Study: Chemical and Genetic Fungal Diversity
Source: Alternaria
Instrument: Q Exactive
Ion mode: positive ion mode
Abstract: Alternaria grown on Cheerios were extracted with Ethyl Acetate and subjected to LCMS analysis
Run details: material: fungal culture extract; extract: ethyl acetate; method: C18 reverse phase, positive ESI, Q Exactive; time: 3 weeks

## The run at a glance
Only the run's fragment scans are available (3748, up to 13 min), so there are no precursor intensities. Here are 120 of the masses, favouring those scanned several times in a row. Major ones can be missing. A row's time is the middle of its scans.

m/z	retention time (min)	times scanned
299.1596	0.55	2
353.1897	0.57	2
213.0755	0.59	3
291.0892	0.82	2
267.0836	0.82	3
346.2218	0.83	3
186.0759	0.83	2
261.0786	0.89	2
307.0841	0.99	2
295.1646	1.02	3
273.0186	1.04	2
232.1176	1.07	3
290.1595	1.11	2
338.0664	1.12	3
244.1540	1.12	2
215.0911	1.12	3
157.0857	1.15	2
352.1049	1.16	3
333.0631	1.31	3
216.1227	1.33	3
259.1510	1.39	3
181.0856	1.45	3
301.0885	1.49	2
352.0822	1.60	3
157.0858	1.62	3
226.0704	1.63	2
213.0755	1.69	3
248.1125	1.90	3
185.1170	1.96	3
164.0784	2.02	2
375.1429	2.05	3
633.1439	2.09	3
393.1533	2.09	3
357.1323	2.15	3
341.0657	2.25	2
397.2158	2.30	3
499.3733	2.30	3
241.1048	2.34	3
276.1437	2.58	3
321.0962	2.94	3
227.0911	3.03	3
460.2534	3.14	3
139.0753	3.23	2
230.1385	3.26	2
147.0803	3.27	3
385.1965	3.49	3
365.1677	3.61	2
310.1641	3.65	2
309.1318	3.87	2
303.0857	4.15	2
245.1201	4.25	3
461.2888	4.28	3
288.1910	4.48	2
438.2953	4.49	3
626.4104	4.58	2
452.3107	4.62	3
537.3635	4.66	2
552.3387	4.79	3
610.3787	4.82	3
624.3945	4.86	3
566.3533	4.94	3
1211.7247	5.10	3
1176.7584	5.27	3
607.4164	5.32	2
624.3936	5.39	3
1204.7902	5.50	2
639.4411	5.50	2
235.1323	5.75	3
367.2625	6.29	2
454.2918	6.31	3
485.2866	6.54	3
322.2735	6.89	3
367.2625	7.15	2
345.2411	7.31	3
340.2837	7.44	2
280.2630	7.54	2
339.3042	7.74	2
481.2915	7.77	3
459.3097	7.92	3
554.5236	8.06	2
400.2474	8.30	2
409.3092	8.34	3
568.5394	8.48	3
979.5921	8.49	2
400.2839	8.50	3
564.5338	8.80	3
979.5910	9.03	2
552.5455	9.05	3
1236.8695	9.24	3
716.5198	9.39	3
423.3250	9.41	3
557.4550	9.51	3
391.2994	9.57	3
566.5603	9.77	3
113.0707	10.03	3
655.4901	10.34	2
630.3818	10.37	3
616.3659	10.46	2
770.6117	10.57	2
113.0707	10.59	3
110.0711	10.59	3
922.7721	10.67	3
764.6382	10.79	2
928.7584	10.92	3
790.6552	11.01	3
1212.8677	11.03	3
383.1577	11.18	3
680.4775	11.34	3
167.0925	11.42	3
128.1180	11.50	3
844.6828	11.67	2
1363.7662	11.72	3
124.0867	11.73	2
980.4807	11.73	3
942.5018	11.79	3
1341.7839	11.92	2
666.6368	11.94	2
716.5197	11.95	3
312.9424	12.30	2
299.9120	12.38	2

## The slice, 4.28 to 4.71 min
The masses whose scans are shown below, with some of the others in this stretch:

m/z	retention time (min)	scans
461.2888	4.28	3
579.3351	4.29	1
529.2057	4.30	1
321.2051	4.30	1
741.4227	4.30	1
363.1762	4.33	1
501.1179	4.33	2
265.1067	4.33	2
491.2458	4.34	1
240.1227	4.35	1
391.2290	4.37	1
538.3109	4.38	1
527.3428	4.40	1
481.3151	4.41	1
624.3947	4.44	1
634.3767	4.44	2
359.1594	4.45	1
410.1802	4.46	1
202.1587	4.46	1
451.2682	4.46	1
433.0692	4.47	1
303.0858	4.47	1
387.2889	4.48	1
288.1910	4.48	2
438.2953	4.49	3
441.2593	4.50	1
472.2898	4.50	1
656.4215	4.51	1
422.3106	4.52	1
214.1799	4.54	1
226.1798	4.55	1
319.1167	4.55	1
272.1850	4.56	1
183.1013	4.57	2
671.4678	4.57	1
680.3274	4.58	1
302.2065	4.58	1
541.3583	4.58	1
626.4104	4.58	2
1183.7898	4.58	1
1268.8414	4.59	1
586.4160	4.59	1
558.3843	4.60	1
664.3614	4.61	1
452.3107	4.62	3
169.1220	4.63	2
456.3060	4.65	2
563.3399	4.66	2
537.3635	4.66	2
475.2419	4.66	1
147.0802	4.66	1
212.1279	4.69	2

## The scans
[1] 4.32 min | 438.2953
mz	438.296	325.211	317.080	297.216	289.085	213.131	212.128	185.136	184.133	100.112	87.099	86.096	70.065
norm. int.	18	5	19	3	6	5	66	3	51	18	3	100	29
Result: Ion C23H40N3O5+, likely [M+H]+ of C23H39N3O5; structure open. Class: Peptidomimetics.
Fragment ions: 70.065 C4H8N+; 86.096 C5H12N+; 100.112 C6H14N+; 184.133 C10H18NO2+; 212.128 C11H18NO3+; 325.211 C17H29N2O4+; 438.296 C23H40N3O5+ (precursor)

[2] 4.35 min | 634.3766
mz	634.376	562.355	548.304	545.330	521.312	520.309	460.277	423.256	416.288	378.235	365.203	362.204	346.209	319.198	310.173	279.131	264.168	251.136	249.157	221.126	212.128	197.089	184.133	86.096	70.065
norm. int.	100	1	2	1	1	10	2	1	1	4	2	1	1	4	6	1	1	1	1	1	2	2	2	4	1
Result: Ion C30H53N5NaO8+, likely [M+Na]+ of C30H53N5O8; structure open. Class: Peptidomimetics.
Fragment ions: 70.065 C4H8N+; 86.096 C5H12N+; 184.133 C10H18NO2+; 197.089 C7H14N2NaO3+; 212.128 C11H18NO3+; 221.126 C10H18N2NaO2+; 249.157 C12H22N2NaO2+; 251.136 C11H20N2NaO3+; 264.168 C12H23N3NaO2+; 279.131 C12H20N2NaO4+; 310.173 C13H25N3NaO4+; 416.288 C22H39N3NaO3+; 423.256 C19H36N4NaO5+; 520.309 C24H43N5NaO6+; 545.330 C27H46N4NaO6+ (C3H7NO2 lost); 548.304 C25H43N5NaO7+ (C5H10O lost); 562.355 C27H49N5NaO6+ (C3H4O2 lost); 634.376 C30H53N5NaO8+ (precursor)

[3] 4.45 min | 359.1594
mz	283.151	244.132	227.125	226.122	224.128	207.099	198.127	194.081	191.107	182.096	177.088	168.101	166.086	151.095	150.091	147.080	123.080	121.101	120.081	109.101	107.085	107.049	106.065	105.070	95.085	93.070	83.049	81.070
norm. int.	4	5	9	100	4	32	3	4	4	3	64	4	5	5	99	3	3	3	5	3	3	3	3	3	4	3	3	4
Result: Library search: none. No confident formula. Small ions: 150.091 C9H12NO+, 120.081 C8H10N+.

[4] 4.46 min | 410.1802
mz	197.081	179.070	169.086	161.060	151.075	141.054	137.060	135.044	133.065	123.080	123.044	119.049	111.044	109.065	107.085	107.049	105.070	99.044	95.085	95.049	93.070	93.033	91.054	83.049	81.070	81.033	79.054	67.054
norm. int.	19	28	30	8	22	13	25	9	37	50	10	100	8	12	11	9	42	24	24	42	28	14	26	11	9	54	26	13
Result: Tentative composition C20H28NO8+.
Possible structures for C20H24O8 [M+NH4]+ (probability): Vermiculine, CC(=O)CC1CCC(=O)C=CC(=O)OC(CC(C)=O)CCC(=O)C=CC(=O)O1, p=21%; Vermiculinic acid, CC(=O)C=CCCC(=O)C=CC(=O)OC(CCC(=O)C=CC(=O)O)CC(C)=O, p=13%; other, p=66%
Fragment ions: 67.054 C5H7+; 79.054 C6H7+; 81.033 C5H5O+; 81.070 C6H9+; 83.049 C5H7O+; 91.054 C7H7+; 93.033 C6H5O+; 93.070 C7H9+; 95.049 C6H7O+; 95.085 C7H11+; 99.044 C5H7O2+; 105.070 C8H9+; 107.049 C7H7O+; 107.085 C8H11+; 109.065 C7H9O+; 111.044 C6H7O2+; 119.049 C8H7O+; 123.044 C7H7O2+; 123.080 C8H11O+; 133.065 C9H9O+; 135.044 C8H7O2+; 137.060 C8H9O2+; 141.054 C7H9O3+; 151.075 C9H11O2+; 161.060 C10H9O2+; 169.086 C9H13O3+; 179.070 C10H11O3+; 197.081 C10H13O4+

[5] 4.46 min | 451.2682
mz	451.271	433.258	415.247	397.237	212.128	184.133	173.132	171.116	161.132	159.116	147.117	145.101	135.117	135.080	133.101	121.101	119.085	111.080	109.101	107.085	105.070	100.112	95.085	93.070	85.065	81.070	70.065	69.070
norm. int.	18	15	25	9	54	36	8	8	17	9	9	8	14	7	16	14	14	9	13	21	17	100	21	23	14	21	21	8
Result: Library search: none. Candidate ion formulas, none certain: C26H35N4O3+, score 0.13. Neutral losses: H2O to 433.258, 2 H2O to 415.247. Small ions: 173.132 C13H17+, 171.116 C13H15+, 161.132 C12H17+, 159.116 C12H15+, 147.117 C11H15+, 145.101 C11H13+, 135.117 C10H15+, 135.080 C9H11O+, 133.101 C10H13+, 121.101 C9H13+, 119.085 C9H11+, 111.080 C7H11O+, 109.101 C8H13+, 107.085 C8H11+, 105.070 C8H9+, 100.112 C6H14N+, 95.085 C7H11+, 93.070 C7H9+, 85.065 C5H9O+, 81.070 C6H9+, 70.065 C4H8N+, 69.070 C5H9+.

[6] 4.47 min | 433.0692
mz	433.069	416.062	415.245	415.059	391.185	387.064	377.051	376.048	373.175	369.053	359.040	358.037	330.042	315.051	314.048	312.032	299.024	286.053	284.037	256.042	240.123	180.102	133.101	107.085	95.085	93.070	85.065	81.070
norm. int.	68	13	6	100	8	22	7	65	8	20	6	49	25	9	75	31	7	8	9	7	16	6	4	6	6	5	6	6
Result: Likely iron adduct ion: FeC18H21N2O7+.

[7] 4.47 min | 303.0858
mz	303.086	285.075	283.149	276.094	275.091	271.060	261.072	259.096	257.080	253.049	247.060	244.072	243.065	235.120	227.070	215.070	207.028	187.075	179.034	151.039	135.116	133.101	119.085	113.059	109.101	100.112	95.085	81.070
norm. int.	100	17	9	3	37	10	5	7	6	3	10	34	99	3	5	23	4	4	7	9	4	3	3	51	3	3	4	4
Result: Ion C16H15O6+, likely [M+H]+ of C16H14O6; structure open.
Fragment ions: 113.059 C6H9O2+; 151.039 C8H7O3+; 179.034 C9H7O4+; 187.075 C12H11O2+; 215.070 C13H11O3+ (C3H4O3 lost); 227.070 C14H11O3+ (C2H4O3 lost); 243.065 C14H11O4+ (C2H4O2 lost); 244.072 C14H12O4+•; 247.060 C13H11O5+ (C3H4O lost); 257.080 C15H13O4+ (CH2O2 lost); 259.096 C15H15O4+ (CO2 lost); 271.060 C15H11O5+ (CH4O lost); 275.091 C15H15O5+ (CO lost); 285.075 C16H13O5+ (H2O lost); 303.086 C16H15O6+ (precursor)

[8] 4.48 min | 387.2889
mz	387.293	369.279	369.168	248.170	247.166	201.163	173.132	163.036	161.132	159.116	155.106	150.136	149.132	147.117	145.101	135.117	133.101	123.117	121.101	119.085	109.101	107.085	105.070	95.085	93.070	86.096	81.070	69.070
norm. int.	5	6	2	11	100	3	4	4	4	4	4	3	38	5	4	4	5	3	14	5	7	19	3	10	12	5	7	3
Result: Tentative composition C25H39O3+. A better scan would help confirm this.

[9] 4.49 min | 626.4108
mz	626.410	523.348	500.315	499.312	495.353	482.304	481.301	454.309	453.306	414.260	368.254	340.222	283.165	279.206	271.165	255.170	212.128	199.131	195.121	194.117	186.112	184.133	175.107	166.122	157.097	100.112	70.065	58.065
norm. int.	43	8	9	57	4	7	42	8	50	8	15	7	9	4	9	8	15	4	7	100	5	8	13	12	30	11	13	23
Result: Ion C31H56N5O8+, likely [M+H]+ of C31H55N5O8; structure open. Class: Peptidomimetics.
Fragment ions: 58.065 C3H8N+; 70.065 C4H8N+; 100.112 C6H14N+; 157.097 C7H13N2O2+; 166.122 C10H16NO+; 175.107 C7H15N2O3+; 184.133 C10H18NO2+; 186.112 C9H16NO3+; 194.117 C11H16NO2+; 212.128 C11H18NO3+; 255.170 C13H23N2O3+; 271.165 C13H23N2O4+; 279.206 C16H27N2O2+; 283.165 C14H23N2O4+; 340.222 C17H30N3O4+; 368.254 C19H34N3O4+; 414.260 C20H36N3O6+; 453.306 C23H41N4O5+; 481.301 C24H41N4O6+; 495.353 C26H47N4O5+; 499.312 C24H43N4O7+; 523.348 C27H47N4O6+; 626.410 C31H56N5O8+ (precursor)

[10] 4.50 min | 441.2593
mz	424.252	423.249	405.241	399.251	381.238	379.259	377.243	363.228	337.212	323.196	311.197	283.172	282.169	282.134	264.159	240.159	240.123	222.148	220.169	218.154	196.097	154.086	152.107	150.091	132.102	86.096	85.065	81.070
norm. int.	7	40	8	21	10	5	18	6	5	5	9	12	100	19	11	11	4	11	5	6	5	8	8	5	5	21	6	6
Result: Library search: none. Candidate ion formulas, none certain: C22H37N2O7+, score 0.42. Neutral losses: H2O to 423.249, C2H4O2 to 381.238, CH2O2 + H2O to 377.243. Small ions: 154.086 C8H12NO2+, 152.107 C9H14NO+, 150.091 C9H12NO+, 132.102 C6H14NO2+, 86.096 C5H12N+, 85.065 C5H9O+, 81.070 C6H9+.

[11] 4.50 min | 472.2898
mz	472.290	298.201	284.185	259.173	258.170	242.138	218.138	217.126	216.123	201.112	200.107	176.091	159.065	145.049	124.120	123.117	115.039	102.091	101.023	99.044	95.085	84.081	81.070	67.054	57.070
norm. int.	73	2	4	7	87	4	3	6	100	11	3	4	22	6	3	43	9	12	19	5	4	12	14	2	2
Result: Tentative composition C24H42NO8+. A better scan would help confirm this.
Fragment ions: 81.070 C6H9+; 84.081 C5H10N+; 99.044 C5H7O2+; 101.023 C4H5O3+; 102.091 C5H12NO+; 115.039 C5H7O3+; 123.117 C9H15+; 145.049 C6H9O4+; 159.065 C7H11O4+; 176.091 C7H14NO4+; 201.112 C10H17O4+; 216.123 C10H18NO4+; 242.138 C12H20NO4+; 258.170 C13H24NO4+; 472.290 C24H42NO8+ (precursor)

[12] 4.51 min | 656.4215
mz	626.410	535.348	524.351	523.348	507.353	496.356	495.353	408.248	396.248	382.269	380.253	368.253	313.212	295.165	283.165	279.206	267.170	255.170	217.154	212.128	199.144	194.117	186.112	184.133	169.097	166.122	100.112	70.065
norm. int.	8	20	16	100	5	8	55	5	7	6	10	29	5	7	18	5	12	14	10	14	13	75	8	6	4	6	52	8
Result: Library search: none. No confident formula. Small ions: 166.122 C10H16NO+, 100.112 C6H14N+, 70.065 C4H8N+.

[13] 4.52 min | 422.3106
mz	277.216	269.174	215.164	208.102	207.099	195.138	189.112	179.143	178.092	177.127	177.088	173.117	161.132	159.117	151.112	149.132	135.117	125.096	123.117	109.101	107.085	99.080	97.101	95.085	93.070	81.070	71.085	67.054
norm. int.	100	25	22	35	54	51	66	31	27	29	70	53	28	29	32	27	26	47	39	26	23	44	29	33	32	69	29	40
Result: Likely the lipid MG 18:1;O3 (C21H40O7, [M+NH4]+).
Fragment ions: 67.054 C5H7+; 71.085 C5H11+; 81.070 C6H9+; 93.070 C7H9+; 95.085 C7H11+; 97.101 C7H13+; 99.080 C6H11O+; 107.085 C8H11+; 109.101 C8H13+; 123.117 C9H15+; 125.096 C8H13O+; 135.117 C10H15+; 149.132 C11H17+; 151.112 C10H15O+; 159.117 C12H15+; 161.132 C12H17+; 173.117 C9H17O3+; 177.127 C12H17O+; 179.143 C12H19O+; 189.112 C9H17O4+; 195.138 C12H19O2+; 215.164 C12H23O3+; 277.216 C18H29O2+

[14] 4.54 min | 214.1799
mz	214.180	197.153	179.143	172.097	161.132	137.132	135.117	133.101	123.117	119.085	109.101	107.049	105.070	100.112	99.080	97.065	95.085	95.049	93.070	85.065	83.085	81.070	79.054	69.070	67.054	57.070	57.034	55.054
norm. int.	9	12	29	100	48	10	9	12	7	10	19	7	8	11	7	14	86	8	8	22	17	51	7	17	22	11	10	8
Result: Composition C12H24NO2+; not identified further.
Fragment ions: 55.054 C4H7+; 57.034 C3H5O+; 57.070 C4H9+; 67.054 C5H7+; 69.070 C5H9+; 79.054 C6H7+; 81.070 C6H9+; 83.085 C6H11+; 85.065 C5H9O+; 93.070 C7H9+; 95.049 C6H7O+; 95.085 C7H11+; 97.065 C6H9O+; 99.080 C6H11O+; 105.070 C8H9+; 107.049 C7H7O+; 109.101 C8H13+; 119.085 C9H11+; 123.117 C9H15+ (C3H9NO2 lost); 133.101 C10H13+; 135.117 C10H15+; 137.132 C10H17+ (C2H7NO2 lost); 161.132 C12H17+ (2 H2O + NH3 lost); 179.143 C12H19O+ (H2O + NH3 lost); 197.153 C12H21O2+ (NH3 lost); 214.180 C12H24NO2+ (precursor)

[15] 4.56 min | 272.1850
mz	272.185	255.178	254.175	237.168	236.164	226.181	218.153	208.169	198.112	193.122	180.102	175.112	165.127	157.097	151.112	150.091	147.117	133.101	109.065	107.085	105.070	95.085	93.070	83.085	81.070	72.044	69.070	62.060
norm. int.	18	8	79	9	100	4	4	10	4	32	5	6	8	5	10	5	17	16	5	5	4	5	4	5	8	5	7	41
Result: Tentatively the lipid NAE 12:2;O2 (C14H25NO4, [M+H]+).
Fragment ions: 62.060 C2H8NO+; 69.070 C5H9+; 72.044 C3H6NO+; 81.070 C6H9+; 83.085 C6H11+; 93.070 C7H9+; 95.085 C7H11+; 105.070 C8H9+; 107.085 C8H11+; 109.065 C7H9O+; 133.101 C10H13+; 147.117 C11H15+; 151.112 C10H15O+; 165.127 C11H17O+; 175.112 C12H15O+; 193.122 C12H17O2+; 198.112 C10H16NO3+ (C4H10O lost); 208.169 C13H22NO+ (CH2O2 + H2O lost); 218.153 C14H20NO+ (3 H2O lost); 236.164 C14H22NO2+ (2 H2O lost); 254.175 C14H24NO3+ (H2O lost); 272.185 C14H26NO4+ (precursor)

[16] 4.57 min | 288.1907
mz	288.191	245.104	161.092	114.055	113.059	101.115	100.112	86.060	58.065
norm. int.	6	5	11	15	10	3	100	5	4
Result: Ion C13H26N3O4+, likely [M+H]+ of C13H25N3O4; structure open. Class: Carboxylic acids and derivatives.
Fragment ions: 58.065 C3H8N+; 86.060 C4H8NO+; 100.112 C6H14N+; 113.059 C6H9O2+; 114.055 C5H8NO2+; 161.092 C6H13N2O3+; 288.191 C13H26N3O4+ (precursor)

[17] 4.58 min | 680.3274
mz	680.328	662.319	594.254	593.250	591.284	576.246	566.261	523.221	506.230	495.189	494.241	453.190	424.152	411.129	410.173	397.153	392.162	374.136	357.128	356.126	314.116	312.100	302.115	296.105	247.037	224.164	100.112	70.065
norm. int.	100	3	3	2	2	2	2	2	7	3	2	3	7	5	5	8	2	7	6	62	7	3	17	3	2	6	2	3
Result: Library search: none. No confident formula.

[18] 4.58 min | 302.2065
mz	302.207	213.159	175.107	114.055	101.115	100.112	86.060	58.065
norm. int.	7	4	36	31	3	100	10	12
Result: Ion C14H28N3O4+, likely [M+H]+ of C14H27N3O4; structure open.
Fragment ions: 58.065 C3H8N+; 86.060 C4H8NO+; 100.112 C6H14N+; 114.055 C5H8NO2+; 175.107 C7H15N2O3+; 213.159 C11H21N2O2+ (C3H7NO2 lost); 302.207 C14H28N3O4+ (precursor)

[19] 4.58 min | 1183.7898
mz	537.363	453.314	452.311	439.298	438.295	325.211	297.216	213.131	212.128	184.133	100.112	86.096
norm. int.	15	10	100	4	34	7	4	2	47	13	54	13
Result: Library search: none. No confident formula. Small ions: 100.112 C6H14N+, 86.096 C5H12N+.

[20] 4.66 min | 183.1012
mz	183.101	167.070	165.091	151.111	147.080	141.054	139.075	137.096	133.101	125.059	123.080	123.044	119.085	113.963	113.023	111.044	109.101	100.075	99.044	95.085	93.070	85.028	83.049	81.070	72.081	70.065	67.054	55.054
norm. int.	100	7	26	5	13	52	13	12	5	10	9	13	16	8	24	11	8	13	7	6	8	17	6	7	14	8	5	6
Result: Level 4: C10H15O3+.
Fragment ions: 55.054 C4H7+; 67.054 C5H7+; 81.070 C6H9+; 83.049 C5H7O+; 85.028 C4H5O2+ (C6H10O lost); 93.070 C7H9+ (C3H6O3 lost); 95.085 C7H11+ (C3H4O3 lost); 99.044 C5H7O2+ (C5H8O lost); 109.101 C8H13+ (C2H2O3 lost); 111.044 C6H7O2+ (C4H8O lost); 113.023 C5H5O3+ (C5H10 lost); 119.085 C9H11+ (CH2O2 + H2O lost); 123.044 C7H7O2+ (C3H8O lost); 123.080 C8H11O+ (C2H4O2 lost); 125.059 C7H9O2+ (C3H6O lost); 137.096 C9H13O+ (CH2O2 lost); 139.075 C8H11O2+ (C2H4O lost); 141.054 C7H9O3+ (C3H6 lost); 147.080 C10H11O+ (2 H2O lost); 165.091 C10H13O2+ (H2O lost); 167.070 C9H11O3+ (CH4 lost); 183.101 C10H15O3+ (precursor)

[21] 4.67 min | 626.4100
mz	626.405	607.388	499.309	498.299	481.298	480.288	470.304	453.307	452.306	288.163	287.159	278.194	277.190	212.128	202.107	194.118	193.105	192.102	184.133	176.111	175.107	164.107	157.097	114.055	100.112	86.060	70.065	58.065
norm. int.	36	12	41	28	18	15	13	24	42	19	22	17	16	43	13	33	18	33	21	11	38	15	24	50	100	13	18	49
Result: Ion C31H56N5O8+, likely [M+H]+ of C31H55N5O8; structure open. Class: Peptidomimetics. A better scan would help confirm this.
Fragment ions: 58.065 C3H8N+; 70.065 C4H8N+; 86.060 C4H8NO+; 100.112 C6H14N+; 114.055 C5H8NO2+; 157.097 C7H13N2O2+; 164.107 C10H14NO+; 175.107 C7H15N2O3+; 184.133 C10H18NO2+; 192.102 C11H14NO2+; 194.118 C11H16NO2+; 202.107 C9H16NO4+; 212.128 C11H18NO3+; 277.190 C16H25N2O2+; 287.159 C13H23N2O5+; 452.306 C19H42N5O7+; 453.307 C23H41N4O5+; 626.405 C31H56N5O8+ (precursor)

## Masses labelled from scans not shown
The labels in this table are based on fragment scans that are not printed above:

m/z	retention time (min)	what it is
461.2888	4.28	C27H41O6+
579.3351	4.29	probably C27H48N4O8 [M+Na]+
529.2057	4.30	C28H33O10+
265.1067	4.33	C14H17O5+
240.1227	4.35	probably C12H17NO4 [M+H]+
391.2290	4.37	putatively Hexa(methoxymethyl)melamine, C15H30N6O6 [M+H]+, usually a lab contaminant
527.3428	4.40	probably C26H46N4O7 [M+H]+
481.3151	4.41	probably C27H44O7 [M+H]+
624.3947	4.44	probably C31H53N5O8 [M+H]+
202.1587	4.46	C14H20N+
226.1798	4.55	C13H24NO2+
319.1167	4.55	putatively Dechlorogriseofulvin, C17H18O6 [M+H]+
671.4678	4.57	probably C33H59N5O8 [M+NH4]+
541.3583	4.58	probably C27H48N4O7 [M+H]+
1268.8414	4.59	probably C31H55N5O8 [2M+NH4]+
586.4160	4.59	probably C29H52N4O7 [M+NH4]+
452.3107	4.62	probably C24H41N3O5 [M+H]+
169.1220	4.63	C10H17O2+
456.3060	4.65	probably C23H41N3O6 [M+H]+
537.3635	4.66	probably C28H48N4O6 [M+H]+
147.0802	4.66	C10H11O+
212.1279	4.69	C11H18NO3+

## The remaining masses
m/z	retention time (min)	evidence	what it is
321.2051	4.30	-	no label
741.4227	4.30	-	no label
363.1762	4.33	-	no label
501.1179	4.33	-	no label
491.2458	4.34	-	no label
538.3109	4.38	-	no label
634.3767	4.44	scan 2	probably C30H53N5O8 [M+Na]+
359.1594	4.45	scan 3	no label
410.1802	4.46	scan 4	tentatively C20H28NO8+
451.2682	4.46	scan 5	no label
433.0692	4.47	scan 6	probably an iron adduct ion
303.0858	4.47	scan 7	probably C16H14O6 [M+H]+
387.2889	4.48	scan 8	tentatively C25H39O3+
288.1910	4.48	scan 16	probably C13H25N3O4 [M+H]+
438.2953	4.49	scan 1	probably C23H39N3O5 [M+H]+
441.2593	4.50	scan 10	no label
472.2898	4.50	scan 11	tentatively C24H42NO8+
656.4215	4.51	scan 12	no label
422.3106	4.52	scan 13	likely MG 18:1;O3, C21H40O7 [M+NH4]+
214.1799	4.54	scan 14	C12H24NO2+
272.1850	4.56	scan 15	tentatively NAE 12:2;O2, C14H25NO4 [M+H]+
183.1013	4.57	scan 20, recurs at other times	C10H15O3+ (perhaps background, or a peak's tail)
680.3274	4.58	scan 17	no label
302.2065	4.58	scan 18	probably C14H27N3O4 [M+H]+
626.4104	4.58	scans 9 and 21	probably C31H55N5O8 [M+H]+
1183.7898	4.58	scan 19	no label
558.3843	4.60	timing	probably [M+NH4]+ of the molecule that gives 541.3583 (C27H48N4O7)
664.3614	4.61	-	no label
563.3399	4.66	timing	probably [M+Na]+ of the molecule that gives 541.3583 (C27H48N4O7)
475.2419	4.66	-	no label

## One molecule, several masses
- At 4.58 min, 3 masses probably come from one molecule, C27H48N4O7: 541.3583 [M+H]+, 563.3399 [M+Na]+ and 558.3843 [M+NH4]+.